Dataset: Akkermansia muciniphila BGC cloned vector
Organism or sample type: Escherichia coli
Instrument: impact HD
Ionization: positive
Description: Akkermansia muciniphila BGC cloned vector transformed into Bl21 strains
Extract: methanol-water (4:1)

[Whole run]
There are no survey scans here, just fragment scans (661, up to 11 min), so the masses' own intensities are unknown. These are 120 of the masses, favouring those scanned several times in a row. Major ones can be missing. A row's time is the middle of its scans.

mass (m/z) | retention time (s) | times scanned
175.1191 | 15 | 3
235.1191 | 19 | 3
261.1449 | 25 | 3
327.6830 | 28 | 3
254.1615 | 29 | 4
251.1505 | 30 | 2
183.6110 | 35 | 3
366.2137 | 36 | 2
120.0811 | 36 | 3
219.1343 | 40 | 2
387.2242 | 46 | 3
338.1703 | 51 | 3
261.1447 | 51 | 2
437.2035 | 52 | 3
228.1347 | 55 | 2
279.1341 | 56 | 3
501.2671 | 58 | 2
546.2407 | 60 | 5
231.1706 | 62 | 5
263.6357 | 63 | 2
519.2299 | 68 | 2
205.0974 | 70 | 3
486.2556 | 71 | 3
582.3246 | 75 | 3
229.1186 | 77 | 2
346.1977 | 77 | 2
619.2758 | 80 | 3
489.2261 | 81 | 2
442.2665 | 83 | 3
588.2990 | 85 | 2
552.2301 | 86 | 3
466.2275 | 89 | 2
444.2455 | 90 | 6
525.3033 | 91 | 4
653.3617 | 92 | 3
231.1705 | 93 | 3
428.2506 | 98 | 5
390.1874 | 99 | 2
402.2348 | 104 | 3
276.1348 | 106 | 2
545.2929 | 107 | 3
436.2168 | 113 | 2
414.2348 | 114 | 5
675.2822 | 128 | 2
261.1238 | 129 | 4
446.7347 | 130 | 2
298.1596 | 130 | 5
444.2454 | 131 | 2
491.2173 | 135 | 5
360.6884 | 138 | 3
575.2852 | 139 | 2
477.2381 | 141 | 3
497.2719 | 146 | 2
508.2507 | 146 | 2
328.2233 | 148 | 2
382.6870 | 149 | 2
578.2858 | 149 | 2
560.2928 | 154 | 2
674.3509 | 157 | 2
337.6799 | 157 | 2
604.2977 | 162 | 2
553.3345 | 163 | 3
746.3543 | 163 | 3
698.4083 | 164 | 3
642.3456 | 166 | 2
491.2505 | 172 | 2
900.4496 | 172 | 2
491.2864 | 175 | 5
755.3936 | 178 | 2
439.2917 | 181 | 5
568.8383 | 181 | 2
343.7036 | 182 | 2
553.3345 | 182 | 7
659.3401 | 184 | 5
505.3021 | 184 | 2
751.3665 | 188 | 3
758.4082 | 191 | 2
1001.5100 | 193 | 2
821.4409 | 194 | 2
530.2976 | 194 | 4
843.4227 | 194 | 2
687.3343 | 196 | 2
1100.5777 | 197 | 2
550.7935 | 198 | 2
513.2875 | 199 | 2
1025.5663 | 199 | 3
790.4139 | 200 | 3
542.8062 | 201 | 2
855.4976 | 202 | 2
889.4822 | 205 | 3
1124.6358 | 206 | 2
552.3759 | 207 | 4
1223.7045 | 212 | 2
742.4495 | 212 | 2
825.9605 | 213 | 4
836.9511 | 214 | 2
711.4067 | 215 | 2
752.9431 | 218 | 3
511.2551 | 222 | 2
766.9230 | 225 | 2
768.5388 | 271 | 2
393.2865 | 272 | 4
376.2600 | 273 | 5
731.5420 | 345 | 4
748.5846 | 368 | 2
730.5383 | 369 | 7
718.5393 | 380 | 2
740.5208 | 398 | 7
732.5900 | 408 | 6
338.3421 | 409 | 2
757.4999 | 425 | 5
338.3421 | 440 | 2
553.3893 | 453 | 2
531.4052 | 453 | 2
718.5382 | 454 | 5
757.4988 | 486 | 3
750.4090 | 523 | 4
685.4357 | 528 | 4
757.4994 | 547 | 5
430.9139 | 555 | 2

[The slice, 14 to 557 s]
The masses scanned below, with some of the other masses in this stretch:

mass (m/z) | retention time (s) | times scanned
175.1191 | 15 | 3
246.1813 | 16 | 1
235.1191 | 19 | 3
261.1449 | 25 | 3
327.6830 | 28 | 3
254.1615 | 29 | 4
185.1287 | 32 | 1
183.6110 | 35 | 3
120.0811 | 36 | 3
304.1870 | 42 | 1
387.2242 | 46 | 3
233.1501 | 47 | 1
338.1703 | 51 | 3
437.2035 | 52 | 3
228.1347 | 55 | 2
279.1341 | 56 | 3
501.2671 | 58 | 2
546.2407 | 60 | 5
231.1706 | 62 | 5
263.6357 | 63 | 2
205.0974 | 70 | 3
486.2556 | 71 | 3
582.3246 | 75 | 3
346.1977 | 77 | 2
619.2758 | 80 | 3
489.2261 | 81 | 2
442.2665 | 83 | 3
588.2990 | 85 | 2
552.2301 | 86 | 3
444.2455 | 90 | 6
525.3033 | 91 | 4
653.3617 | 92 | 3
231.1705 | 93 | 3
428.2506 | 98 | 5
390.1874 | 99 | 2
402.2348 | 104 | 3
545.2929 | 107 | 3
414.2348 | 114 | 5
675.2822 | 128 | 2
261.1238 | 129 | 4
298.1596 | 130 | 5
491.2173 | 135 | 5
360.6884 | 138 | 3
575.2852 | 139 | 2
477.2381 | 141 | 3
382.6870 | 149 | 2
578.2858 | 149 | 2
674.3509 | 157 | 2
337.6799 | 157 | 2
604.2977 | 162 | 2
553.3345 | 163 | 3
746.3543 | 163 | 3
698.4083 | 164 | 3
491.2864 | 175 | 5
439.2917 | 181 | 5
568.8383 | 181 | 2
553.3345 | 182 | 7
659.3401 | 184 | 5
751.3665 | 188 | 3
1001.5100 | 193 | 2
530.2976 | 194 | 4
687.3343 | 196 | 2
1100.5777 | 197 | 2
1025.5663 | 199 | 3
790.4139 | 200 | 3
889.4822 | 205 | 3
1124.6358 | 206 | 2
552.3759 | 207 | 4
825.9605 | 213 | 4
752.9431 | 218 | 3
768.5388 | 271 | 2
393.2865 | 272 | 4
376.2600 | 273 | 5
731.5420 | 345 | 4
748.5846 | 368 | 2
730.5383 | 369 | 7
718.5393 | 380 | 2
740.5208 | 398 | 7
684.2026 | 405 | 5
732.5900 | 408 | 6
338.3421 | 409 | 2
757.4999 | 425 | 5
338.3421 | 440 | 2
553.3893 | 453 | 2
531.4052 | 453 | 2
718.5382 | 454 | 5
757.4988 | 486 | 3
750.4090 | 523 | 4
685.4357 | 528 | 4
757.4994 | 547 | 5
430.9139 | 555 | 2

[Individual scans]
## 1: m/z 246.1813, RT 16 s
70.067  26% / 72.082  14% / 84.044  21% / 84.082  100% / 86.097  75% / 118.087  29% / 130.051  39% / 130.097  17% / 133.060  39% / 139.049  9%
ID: C11H24N3O3+; most likely C11H23N3O3 as [M+H]+. No structure assigned. (p = 0.79). Likely class: Carboxylic acids and derivatives.
Annotated peaks: 133.060 = C4H9N2O3+ loss of C7H15N; 130.051 = C5H8NO3+ loss of C6H16N2; 118.087 = C5H12NO2+ loss of C6H12N2O; 86.097 = C5H12N+ loss of C6H12N2O3; 84.082 = C5H10N+ loss of C6H14N2O3; 84.044 = C4H6NO+ loss of C7H18N2O2
Candidates for C11H23N3O3 [M+H]+, with the chance of each: 0.07 Lysylvaline, CC(C)C(NC(=O)C(N)CCCCN)C(=O)O; 0.06 Valyllysine, CC(C)C(N)C(=O)NC(CCCCN)C(=O)O; 0.87 other

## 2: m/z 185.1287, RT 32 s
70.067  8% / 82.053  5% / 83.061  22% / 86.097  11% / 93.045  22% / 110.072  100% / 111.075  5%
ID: Ion formula C9H17N2O2+; adduct and structure open. This ion alone may not settle the call.

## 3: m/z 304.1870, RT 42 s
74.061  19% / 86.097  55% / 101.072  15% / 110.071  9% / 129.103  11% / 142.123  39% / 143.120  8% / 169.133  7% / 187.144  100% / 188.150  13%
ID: [M+H]+ of C13H25N3O5; a weak lead is Thr-Ala-Ile, CCC(C)C(NC(=O)C(C)NC(=O)C(N)C(C)O)C(=O)O or something close to it. (p = 0.50).
Annotated peaks: 187.144 = C9H19N2O2+ loss of C4H7NO3; 142.123 = C8H16NO+ loss of C5H10N2O4; 129.103 = C6H13N2O+ loss of C7H13NO4; 110.071 = C5H8N3+ loss of C8H18O5; 101.072 = C4H9N2O+; 86.097 = C5H12N+; 74.061 = C3H8NO+

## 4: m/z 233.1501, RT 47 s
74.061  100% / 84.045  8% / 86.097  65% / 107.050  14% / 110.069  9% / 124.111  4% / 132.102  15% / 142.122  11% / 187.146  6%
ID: C10H21N2O4+; most likely C10H20N2O4 as [M+H]+. No structure assigned. (p = 0.95).
Annotated peaks: 142.122 = C8H16NO+ loss of C2H5NO3; 132.102 = C6H14NO2+ loss of C4H7NO2; 107.050 = C7H7O+; 86.097 = C5H12N+ loss of C5H9NO4; 84.045 = C4H6NO+ loss of C6H15NO3; 74.061 = C3H8NO+ loss of C7H13NO3

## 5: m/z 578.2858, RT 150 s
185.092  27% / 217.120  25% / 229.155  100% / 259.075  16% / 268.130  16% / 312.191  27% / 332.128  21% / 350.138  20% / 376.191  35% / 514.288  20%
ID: C24H44N5O9S+; most likely C24H43N5O9S as [M+H]+. No structure assigned. (p = 0.86).
Annotated peaks: 514.288 = C23H40N5O8+ loss of CH4OS; 376.191 = C16H30N3O5S+; 350.138 = C13H24N3O6S+; 332.128 = C13H22N3O5S+; 268.130 = C12H18N3O4+; 229.155 = C11H21N2O3+; 217.120 = C9H17N2O4+; 185.092 = C8H13N2O3+

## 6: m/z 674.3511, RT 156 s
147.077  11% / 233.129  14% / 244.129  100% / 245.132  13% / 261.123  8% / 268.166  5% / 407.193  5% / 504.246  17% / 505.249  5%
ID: [M+H]+ of C32H47N7O9; a weak lead is CC(N)C(=O)NC(C(=O)N1CCCC1C(=O)NC(Cc1ccc(O)cc1)C(=O)N1CCCC1C(=O)NC(CCC(N)=O)C(=O)O)C(C)C or something close to it. (p = 0.51).
Annotated peaks: 504.246 = C24H34N5O7+ loss of C8H14N2O2; 407.193 = C19H27N4O6+; 268.166 = C13H22N3O3+; 261.123 = C14H17N2O3+; 244.129 = C10H18N3O4+; 233.129 = C13H17N2O2+; 147.077 = C5H11N2O3+

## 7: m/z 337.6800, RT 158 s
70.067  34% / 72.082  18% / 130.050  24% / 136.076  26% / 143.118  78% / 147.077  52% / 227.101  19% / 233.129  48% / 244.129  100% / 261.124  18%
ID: Small ions: 136.076 C8H10NO+, 130.050 C5H8NO3+. Often a marker: 136.076 (tyrosine immonium); isomers are possible.

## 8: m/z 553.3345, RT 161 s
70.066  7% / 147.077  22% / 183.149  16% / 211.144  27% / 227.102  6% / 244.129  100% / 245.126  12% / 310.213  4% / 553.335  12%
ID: [M+H]+ of C26H44N6O7; a weak lead is CC(C)CC(N)C(=O)N1CCCC1C(=O)NC(C(=O)N1CCCC1C(=O)NC(CCC(N)=O)C(=O)O)C(C)C or something close to it. (p = 0.53).
Annotated peaks: 553.335 = precursor; 310.213 = C16H28N3O3+; 244.129 = C10H18N3O4+; 227.102 = C10H15N2O4+; 211.144 = C11H19N2O2+; 183.149 = C10H19N2O+; 147.077 = C5H11N2O3+; 70.066 = C4H8N+

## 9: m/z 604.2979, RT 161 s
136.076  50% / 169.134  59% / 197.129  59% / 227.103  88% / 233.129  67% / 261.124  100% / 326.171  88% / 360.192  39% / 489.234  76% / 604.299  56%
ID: Likely beta-casochemotide-1, CC(C)C(NC(=O)C1CCCN1C(=O)C(N)Cc1ccc(O)cc1)C(=O)NC(CCC(=O)O)C(=O)N1CCCC1C(=O)O or a close isomer (C29H41N5O9, [M+H]+). (p = 0.74). Likely class: Polypeptides.
Annotated peaks: 604.299 = precursor; 360.192 = C19H26N3O4+; 326.171 = C15H24N3O5+; 261.124 = C14H17N2O3+; 233.129 = C13H17N2O2+; 227.103 = C10H15N2O4+; 197.129 = C10H17N2O2+; 169.134 = C9H17N2O+; 136.076 = C8H10NO+

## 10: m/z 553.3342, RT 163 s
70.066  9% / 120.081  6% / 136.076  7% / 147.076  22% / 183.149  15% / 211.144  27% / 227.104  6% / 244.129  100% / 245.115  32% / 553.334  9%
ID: [M+H]+ of C26H44N6O7; a weak lead is CC(C)CC(N)C(=O)N1CCCC1C(=O)NC(C(=O)N1CCCC1C(=O)NC(CCC(N)=O)C(=O)O)C(C)C or something close to it. (p = 0.58).
Annotated peaks: 553.334 = precursor; 244.129 = C10H18N3O4+; 211.144 = C11H19N2O2+; 183.149 = C10H19N2O+; 147.076 = C5H11N2O3+; 136.076 = C8H10NO+; 120.081 = C8H10N+; 70.066 = C4H8N+

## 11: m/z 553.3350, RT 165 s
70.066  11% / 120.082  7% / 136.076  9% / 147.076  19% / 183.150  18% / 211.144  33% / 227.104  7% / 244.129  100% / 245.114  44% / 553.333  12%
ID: [M+H]+ of C26H44N6O7; a weak lead is CC(C)CC(N)C(=O)N1CCCC1C(=O)NC(C(=O)N1CCCC1C(=O)NC(CCC(N)=O)C(=O)O)C(C)C or something close to it. (p = 0.57).
Annotated peaks: 553.333 = precursor; 245.114 = C10H17N2O5+; 244.129 = C10H18N3O4+; 227.104 = C10H15N2O4+; 211.144 = C11H19N2O2+; 183.150 = C10H19N2O+; 136.076 = C8H10NO+; 120.082 = C8H10N+

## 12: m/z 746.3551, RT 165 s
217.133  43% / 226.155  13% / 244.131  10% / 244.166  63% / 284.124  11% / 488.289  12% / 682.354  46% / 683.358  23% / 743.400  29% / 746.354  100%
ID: C35H52N7O9S+; most likely C35H51N7O9S as [M+H]+. No structure assigned. (p = 0.88). Likely class: Polypeptides. A better scan would help confirm this.
Annotated peaks: 746.354 = precursor; 244.166 = C11H22N3O3+; 244.131 = C11H14N7+; 226.155 = C11H20N3O2+; 217.133 = C11H15N5+•
Candidates for C35H51N7O9S [M+H]+, with the chance of each: 0.16 CS(=O)CCC(NC(=O)C1CCC(=O)N1)C(=O)N1CCCC1C(=O)NC(Cc1ccccc1)C(=O)N1CCCC1C(=O)NC(CCCCN)C(=O)O (in silico); 0.84 other

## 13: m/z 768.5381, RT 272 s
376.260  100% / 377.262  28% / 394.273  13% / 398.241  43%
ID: Tentatively CC(C)(C)C(=O)Nc1cc(NC(=O)C(C)(C)C)cc(NC(=O)C(C)(C)C)c1 (C21H33N3O3, [2M+NH4]+). This ion alone may not settle the call. (p = 0.59).
Annotated peaks: 398.241 = C18H32N5O5+; 394.273 = C22H32N7+; 376.260 = C21H34N3O3+

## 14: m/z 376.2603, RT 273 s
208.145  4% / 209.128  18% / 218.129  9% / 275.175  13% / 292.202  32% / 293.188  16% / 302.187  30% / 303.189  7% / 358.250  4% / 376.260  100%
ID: Elutes with scan 13, and the two masses fit one molecule, C21H33N3O3, as [2M+NH4]+ there and [M+H]+ here. The ion is then C21H34N3O3+.
Annotated peaks: 376.260 = precursor; 358.250 = C21H32N3O2+ loss of H2O; 302.187 = C17H24N3O2+ loss of C4H10O; 293.188 = C16H25N2O3+ loss of C5H9N; 218.129 = C12H16N3O+ loss of C9H18O2; 209.128 = C11H17N2O2+ loss of C10H17NO; 208.145 = C11H18N3O+ loss of C10H16O2

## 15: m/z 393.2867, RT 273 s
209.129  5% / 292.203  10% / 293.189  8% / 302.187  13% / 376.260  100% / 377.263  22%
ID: Elutes with scan 13, and together they fit one molecule, C21H33N3O3, as [2M+NH4]+ there and [M+NH4]+ here. Tentatively CC(C)(C)C(=O)Nc1cc(NC(=O)C(C)(C)C)cc(NC(=O)C(C)(C)C)c1 (C21H33N3O3, [M+NH4]+). (p = 0.67). Likely class: Benzene and substituted derivatives.
Annotated peaks: 376.260 = C21H34N3O3+ loss of NH3; 292.203 = C16H26N3O2+ loss of C5H11NO; 209.129 = C11H17N2O2+ loss of C10H20N2O
Candidates for C21H33N3O3 [M+NH4]+, with the chance of each: 0.67 CC(C)(C)C(=O)Nc1cc(NC(=O)C(C)(C)C)cc(NC(=O)C(C)(C)C)c1; 0.05 N-[3,5-bis(2-methylbutanoylamino)phenyl]-2-methylbutanamide, CCC(C)C(=O)Nc1cc(NC(=O)C(C)CC)cc(NC(=O)C(C)CC)c1; 0.28 other

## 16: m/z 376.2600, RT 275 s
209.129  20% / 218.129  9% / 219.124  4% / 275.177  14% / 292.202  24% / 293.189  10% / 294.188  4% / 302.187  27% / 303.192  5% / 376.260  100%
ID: Appears at about the same time as scan 13, and the two masses fit one molecule, C21H33N3O3, as [2M+NH4]+ there and [M+H]+ here. Likely CC(C)(C)C(=O)Nc1cc(NC(=O)C(C)(C)C)cc(NC(=O)C(C)(C)C)c1 (C21H33N3O3, [M+H]+). (p = 0.70). Likely class: Benzene and substituted derivatives.
Annotated peaks: 376.260 = precursor; 302.187 = C17H24N3O2+ loss of C4H10O; 293.189 = C19H23N3+•; 275.177 = C16H23N2O2+ loss of C5H11NO; 218.129 = C12H16N3O+ loss of C9H18O2; 209.129 = C11H17N2O2+ loss of C10H17NO
Candidates for C21H33N3O3 [M+H]+, with the chance of each: 0.70 CC(C)(C)C(=O)Nc1cc(NC(=O)C(C)(C)C)cc(NC(=O)C(C)(C)C)c1; 0.30 other

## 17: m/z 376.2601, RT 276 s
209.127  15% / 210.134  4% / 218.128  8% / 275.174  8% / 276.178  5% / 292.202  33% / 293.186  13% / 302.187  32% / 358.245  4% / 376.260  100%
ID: Elutes with scan 13, and the two masses fit one molecule, C21H33N3O3, as [2M+NH4]+ there and [M+H]+ here. The ion is then C21H34N3O3+.

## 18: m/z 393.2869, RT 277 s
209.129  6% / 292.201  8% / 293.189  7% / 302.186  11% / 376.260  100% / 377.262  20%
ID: Appears at about the same time as scan 16, and the two masses fit one molecule, C21H33N3O3, as [M+H]+ there and [M+NH4]+ here. Tentatively CC(C)(C)C(=O)Nc1cc(NC(=O)C(C)(C)C)cc(NC(=O)C(C)(C)C)c1 (C21H33N3O3, [M+NH4]+). (p = 0.67). Likely class: Benzene and substituted derivatives.
Annotated peaks: 376.260 = C21H34N3O3+ loss of NH3; 209.129 = C11H17N2O2+ loss of C10H20N2O
Candidates for C21H33N3O3 [M+NH4]+, with the chance of each: 0.67 CC(C)(C)C(=O)Nc1cc(NC(=O)C(C)(C)C)cc(NC(=O)C(C)(C)C)c1; 0.05 N-[3,5-bis(2-methylbutanoylamino)phenyl]-2-methylbutanamide, CCC(C)C(=O)Nc1cc(NC(=O)C(C)CC)cc(NC(=O)C(C)CC)c1; 0.28 other

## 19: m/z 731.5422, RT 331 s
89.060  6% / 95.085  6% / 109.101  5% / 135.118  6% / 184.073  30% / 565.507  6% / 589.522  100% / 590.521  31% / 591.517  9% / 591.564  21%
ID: Best ion formula, uncertain: C40H77NO8P+. The selected precursor is its M+1 isotope peak. (p = 0.86)

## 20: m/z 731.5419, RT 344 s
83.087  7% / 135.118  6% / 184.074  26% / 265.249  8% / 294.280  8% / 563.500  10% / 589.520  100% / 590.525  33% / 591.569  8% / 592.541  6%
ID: Best ion formula, uncertain: C40H77NO8P+. (p = 0.89) Likely class: Glycerophospholipids. The selected precursor is its M+1 isotope peak.

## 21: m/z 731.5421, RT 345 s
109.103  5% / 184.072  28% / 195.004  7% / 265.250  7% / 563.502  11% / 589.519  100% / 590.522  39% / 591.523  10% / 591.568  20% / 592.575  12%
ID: Ion formula C40H77NO8P+; adduct and structure open. The selected precursor is its M+1 isotope peak.

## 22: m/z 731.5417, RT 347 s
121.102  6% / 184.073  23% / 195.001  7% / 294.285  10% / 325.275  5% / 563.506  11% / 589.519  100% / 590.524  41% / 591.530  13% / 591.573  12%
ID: Ion formula C40H77NO8P+; adduct and structure open. (p = 0.91) Likely class: Glycerophospholipids. The selected precursor is its M+1 isotope peak.

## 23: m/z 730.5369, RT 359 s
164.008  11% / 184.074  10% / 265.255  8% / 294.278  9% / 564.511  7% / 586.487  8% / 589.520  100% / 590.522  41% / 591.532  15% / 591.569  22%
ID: Ion formula C40H77NO8P+; adduct and structure open. (p = 0.97). Likely class: Glycerophospholipids. A better scan would help confirm this.
Annotated peaks: 589.520 = C38H69O4+ loss of C2H8NO4P; 184.074 = C5H15NO4P+

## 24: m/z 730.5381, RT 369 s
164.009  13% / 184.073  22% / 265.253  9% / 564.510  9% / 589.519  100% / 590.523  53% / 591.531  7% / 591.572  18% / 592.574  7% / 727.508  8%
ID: Ion formula C40H77NO8P+; adduct and structure open.

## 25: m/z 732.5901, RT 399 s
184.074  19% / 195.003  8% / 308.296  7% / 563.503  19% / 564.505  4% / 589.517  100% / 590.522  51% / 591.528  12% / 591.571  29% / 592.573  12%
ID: Best ion formula, uncertain: C41H83NO7P+.

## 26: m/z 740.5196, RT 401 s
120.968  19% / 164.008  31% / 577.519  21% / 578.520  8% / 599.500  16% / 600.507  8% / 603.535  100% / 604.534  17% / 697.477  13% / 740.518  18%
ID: Probably PE 34:1, C39H76NO8P, as [M+Na]+. This ion alone may not settle the call. (p = 0.82).
Annotated peaks: 740.518 = precursor; 603.535 = C37H72NaO4+ loss of C2H4NO4P; 164.008 = C2H8NNaO4P+

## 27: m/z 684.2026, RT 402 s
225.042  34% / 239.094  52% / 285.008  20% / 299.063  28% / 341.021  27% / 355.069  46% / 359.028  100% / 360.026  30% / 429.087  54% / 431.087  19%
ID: Reads as siloxane background ion. (p = 0.95)

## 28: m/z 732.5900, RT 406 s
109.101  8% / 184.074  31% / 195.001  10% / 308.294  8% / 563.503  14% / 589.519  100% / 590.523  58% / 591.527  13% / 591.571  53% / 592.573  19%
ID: Best ion formula, uncertain: C41H83NO7P+.

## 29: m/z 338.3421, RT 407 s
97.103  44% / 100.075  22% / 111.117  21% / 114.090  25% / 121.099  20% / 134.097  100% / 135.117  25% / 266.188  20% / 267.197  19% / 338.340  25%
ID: Ion formula C22H44NO+; adduct and structure open. A better scan would help confirm this.

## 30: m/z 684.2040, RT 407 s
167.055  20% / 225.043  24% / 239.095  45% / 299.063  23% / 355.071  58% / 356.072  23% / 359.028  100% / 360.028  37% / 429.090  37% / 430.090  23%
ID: Reads as siloxane background ion. (p = 0.95)

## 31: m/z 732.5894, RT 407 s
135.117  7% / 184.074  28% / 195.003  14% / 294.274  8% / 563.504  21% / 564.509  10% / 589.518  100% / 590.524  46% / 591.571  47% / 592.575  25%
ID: Best ion formula, uncertain: C41H83NO7P+.

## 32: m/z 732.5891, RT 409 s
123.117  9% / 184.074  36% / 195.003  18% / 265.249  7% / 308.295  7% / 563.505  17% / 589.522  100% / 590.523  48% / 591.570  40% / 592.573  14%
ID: Best ion formula, uncertain: C41H83NO7P+. (p = 0.65).
Annotated peaks: 589.522 = C38H69O4+; 563.505 = C36H67O4+; 308.295 = C20H38NO+; 184.074 = C5H15NO4P+; 123.117 = C9H15+

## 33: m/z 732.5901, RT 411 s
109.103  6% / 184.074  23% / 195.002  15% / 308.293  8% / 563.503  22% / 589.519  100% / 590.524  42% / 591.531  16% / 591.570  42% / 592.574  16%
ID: Best ion formula, uncertain: C41H83NO7P+. (p = 0.65).
Annotated peaks: 589.519 = C38H69O4+; 184.074 = C5H15NO4P+

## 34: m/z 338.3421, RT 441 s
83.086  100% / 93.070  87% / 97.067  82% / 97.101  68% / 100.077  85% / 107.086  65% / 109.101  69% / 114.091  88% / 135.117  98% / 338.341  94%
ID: C22H44NO+; most likely C22H43NO as [M+H]+. No structure assigned. A better scan would help confirm this. (p = 0.86).
Annotated peaks: 338.341 = precursor; 135.117 = C10H15+; 114.091 = C6H12NO+; 109.101 = C8H13+; 107.086 = C8H11+; 97.101 = C7H13+; 93.070 = C7H9+; 83.086 = C6H11+

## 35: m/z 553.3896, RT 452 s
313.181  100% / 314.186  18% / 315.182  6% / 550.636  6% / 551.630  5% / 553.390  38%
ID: C30H58NaO5S+; most likely C30H58O5S as [M+Na]+. No structure assigned. (p = 0.71).
Annotated peaks: 553.390 = precursor; 313.181 = C15H30NaO3S+
Candidates for C30H58O5S [M+Na]+, with the chance of each: 0.37 Didodecyl 3,3'-sulphinylbispropionate, CCCCCCCCCCCCOC(=O)CC[S+]([O-])CCC(=O)OCCCCCCCCCCCC; 0.63 other

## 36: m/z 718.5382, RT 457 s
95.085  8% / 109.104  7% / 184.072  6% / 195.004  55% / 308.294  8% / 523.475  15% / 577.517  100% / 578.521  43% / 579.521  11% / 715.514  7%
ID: Ion formula C39H77NO8P+; adduct and structure open. A better scan would help confirm this.

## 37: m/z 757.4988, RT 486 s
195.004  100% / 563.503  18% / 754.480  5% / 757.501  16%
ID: Best ion formula, uncertain: C39H75NaO10P+. (p = 0.67).
Annotated peaks: 757.501 = precursor; 563.503 = C34H68NaO4+ loss of C5H7O6P; 195.004 = C3H9NaO6P+

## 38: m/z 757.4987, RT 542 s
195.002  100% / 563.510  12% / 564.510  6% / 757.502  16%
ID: Ion formula C39H75NaO10P+; adduct and structure open. A better scan would help confirm this.

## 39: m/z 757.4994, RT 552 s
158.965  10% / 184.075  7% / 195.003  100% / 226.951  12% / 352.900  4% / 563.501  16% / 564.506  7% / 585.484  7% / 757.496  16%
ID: C39H75NaO10P+; most likely C39H75O10P as [M+Na]+. No structure assigned. A better scan would help confirm this. (p = 0.92).
Annotated peaks: 757.496 = precursor; 563.501 = C34H68NaO4+ loss of C5H7O6P; 195.003 = C3H9NaO6P+

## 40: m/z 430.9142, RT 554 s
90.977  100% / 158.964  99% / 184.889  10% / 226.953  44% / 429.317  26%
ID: Reads as salt cluster ion. (p = 0.84)

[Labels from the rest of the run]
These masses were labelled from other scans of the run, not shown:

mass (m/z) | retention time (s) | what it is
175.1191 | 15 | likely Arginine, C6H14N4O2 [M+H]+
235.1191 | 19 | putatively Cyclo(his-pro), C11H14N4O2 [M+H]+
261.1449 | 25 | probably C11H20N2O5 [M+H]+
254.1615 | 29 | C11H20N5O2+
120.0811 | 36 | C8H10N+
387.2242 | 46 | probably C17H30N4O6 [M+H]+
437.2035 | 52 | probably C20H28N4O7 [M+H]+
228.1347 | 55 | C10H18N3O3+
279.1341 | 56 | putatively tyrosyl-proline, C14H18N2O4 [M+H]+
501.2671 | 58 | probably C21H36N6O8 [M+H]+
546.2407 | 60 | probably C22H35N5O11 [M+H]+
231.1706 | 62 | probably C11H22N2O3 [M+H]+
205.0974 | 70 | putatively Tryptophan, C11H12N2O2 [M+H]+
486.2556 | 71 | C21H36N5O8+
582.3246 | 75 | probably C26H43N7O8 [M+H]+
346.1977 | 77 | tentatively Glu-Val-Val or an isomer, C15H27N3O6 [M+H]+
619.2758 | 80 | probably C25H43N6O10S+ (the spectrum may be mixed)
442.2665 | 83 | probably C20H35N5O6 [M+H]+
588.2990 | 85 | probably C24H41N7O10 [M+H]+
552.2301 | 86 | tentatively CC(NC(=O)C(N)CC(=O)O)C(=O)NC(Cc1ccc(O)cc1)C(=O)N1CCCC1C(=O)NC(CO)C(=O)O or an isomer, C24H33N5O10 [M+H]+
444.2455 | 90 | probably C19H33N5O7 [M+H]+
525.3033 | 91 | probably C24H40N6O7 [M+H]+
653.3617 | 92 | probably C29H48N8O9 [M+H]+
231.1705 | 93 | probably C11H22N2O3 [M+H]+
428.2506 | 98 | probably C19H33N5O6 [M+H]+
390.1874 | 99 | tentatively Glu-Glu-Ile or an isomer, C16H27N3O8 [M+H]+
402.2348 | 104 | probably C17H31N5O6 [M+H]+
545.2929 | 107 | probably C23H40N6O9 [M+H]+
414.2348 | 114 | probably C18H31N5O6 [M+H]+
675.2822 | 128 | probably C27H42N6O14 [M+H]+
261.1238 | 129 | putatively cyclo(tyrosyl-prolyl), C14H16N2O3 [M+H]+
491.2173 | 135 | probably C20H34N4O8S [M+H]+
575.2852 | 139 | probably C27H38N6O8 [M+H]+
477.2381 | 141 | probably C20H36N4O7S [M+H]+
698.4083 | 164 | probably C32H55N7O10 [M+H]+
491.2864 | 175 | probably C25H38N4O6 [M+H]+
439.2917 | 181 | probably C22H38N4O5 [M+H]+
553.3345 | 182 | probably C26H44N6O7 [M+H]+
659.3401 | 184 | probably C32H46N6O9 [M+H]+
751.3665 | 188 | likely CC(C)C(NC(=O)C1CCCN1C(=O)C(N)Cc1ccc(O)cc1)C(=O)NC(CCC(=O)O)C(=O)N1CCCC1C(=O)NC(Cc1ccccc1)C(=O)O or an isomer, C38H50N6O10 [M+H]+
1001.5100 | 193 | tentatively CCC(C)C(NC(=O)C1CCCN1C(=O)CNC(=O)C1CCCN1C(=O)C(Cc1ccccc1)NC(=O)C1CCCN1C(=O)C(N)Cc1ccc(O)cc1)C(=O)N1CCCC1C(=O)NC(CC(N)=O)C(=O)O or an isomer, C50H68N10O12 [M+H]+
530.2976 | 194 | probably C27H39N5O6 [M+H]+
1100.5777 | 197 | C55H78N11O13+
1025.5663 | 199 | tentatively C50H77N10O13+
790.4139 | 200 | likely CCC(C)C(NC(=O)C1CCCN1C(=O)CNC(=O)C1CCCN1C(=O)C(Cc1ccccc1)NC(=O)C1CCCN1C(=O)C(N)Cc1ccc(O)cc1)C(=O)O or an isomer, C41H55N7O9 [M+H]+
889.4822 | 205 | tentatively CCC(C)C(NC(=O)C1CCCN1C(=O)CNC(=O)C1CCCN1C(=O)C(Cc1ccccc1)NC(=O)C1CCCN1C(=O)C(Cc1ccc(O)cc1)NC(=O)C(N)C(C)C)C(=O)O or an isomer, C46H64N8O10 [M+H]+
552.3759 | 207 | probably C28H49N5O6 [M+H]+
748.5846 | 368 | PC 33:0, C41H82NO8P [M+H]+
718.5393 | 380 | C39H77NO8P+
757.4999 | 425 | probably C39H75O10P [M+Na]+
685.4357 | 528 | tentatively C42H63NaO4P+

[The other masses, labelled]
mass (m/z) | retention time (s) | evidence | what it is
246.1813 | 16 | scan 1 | probably C11H23N3O3 [M+H]+
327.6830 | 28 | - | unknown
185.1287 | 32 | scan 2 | probably C9H17N2O2+
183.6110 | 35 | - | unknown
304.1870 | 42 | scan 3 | tentatively Thr-Ala-Ile or an isomer, C13H25N3O5 [M+H]+
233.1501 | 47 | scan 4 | probably C10H20N2O4 [M+H]+
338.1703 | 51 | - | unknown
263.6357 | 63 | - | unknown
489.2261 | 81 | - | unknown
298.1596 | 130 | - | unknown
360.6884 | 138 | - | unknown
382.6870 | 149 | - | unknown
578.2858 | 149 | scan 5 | probably C24H43N5O9S [M+H]+
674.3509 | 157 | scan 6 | tentatively CC(N)C(=O)NC(C(=O)N1CCCC1C(=O)NC(Cc1ccc(O)cc1)C(=O)N1CCCC1C(=O)NC(CCC(N)=O)C(=O)O)C(C)C or an isomer, C32H47N7O9 [M+H]+
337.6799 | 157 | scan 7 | unknown
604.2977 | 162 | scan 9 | likely beta-casochemotide-1 or an isomer, C29H41N5O9 [M+H]+
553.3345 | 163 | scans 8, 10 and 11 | tentatively CC(C)CC(N)C(=O)N1CCCC1C(=O)NC(C(=O)N1CCCC1C(=O)NC(CCC(N)=O)C(=O)O)C(C)C or an isomer, C26H44N6O7 [M+H]+
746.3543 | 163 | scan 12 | probably C35H51N7O9S [M+H]+
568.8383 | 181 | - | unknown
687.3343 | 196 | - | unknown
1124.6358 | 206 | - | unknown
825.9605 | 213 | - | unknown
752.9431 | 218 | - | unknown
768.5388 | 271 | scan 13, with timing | probably [2M+NH4]+ of the molecule that gives 376.2600 (C21H33N3O3), usually a lab contaminant
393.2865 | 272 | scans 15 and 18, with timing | probably [M+NH4]+ of the molecule that gives 376.2600 (C21H33N3O3), usually a lab contaminant
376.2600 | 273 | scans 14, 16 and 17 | likely CC(C)(C)C(=O)Nc1cc(NC(=O)C(C)(C)C)cc(NC(=O)C(C)(C)C)c1, C21H33N3O3 [M+H]+, usually a lab contaminant
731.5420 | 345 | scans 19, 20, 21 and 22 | perhaps an isotope peak of C40H77NO8P+
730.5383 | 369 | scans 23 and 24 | probably C40H77NO8P+
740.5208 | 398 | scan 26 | likely PE 34:1, C39H76NO8P [M+Na]+
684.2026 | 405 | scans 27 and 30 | probably a siloxane background ion
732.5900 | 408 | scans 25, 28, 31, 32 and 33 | tentatively C41H83NO7P+
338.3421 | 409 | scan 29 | probably C22H44NO+
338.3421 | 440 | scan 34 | probably C22H43NO [M+H]+
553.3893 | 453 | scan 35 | probably C30H58O5S [M+Na]+
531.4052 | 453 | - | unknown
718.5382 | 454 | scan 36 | probably C39H77NO8P+
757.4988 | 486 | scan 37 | tentatively C39H75NaO10P+
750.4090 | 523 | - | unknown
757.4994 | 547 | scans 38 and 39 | probably C39H75O10P [M+Na]+
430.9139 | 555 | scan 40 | probably a salt cluster ion

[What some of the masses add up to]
- At 273 s, 3 masses probably come from one molecule, likely CC(C)(C)C(=O)Nc1cc(NC(=O)C(C)(C)C)cc(NC(=O)C(C)(C)C)c1 (C21H33N3O3), usually a lab contaminant: 376.2600 [M+H]+, 393.2865 [M+NH4]+ and 768.5388 [2M+NH4]+.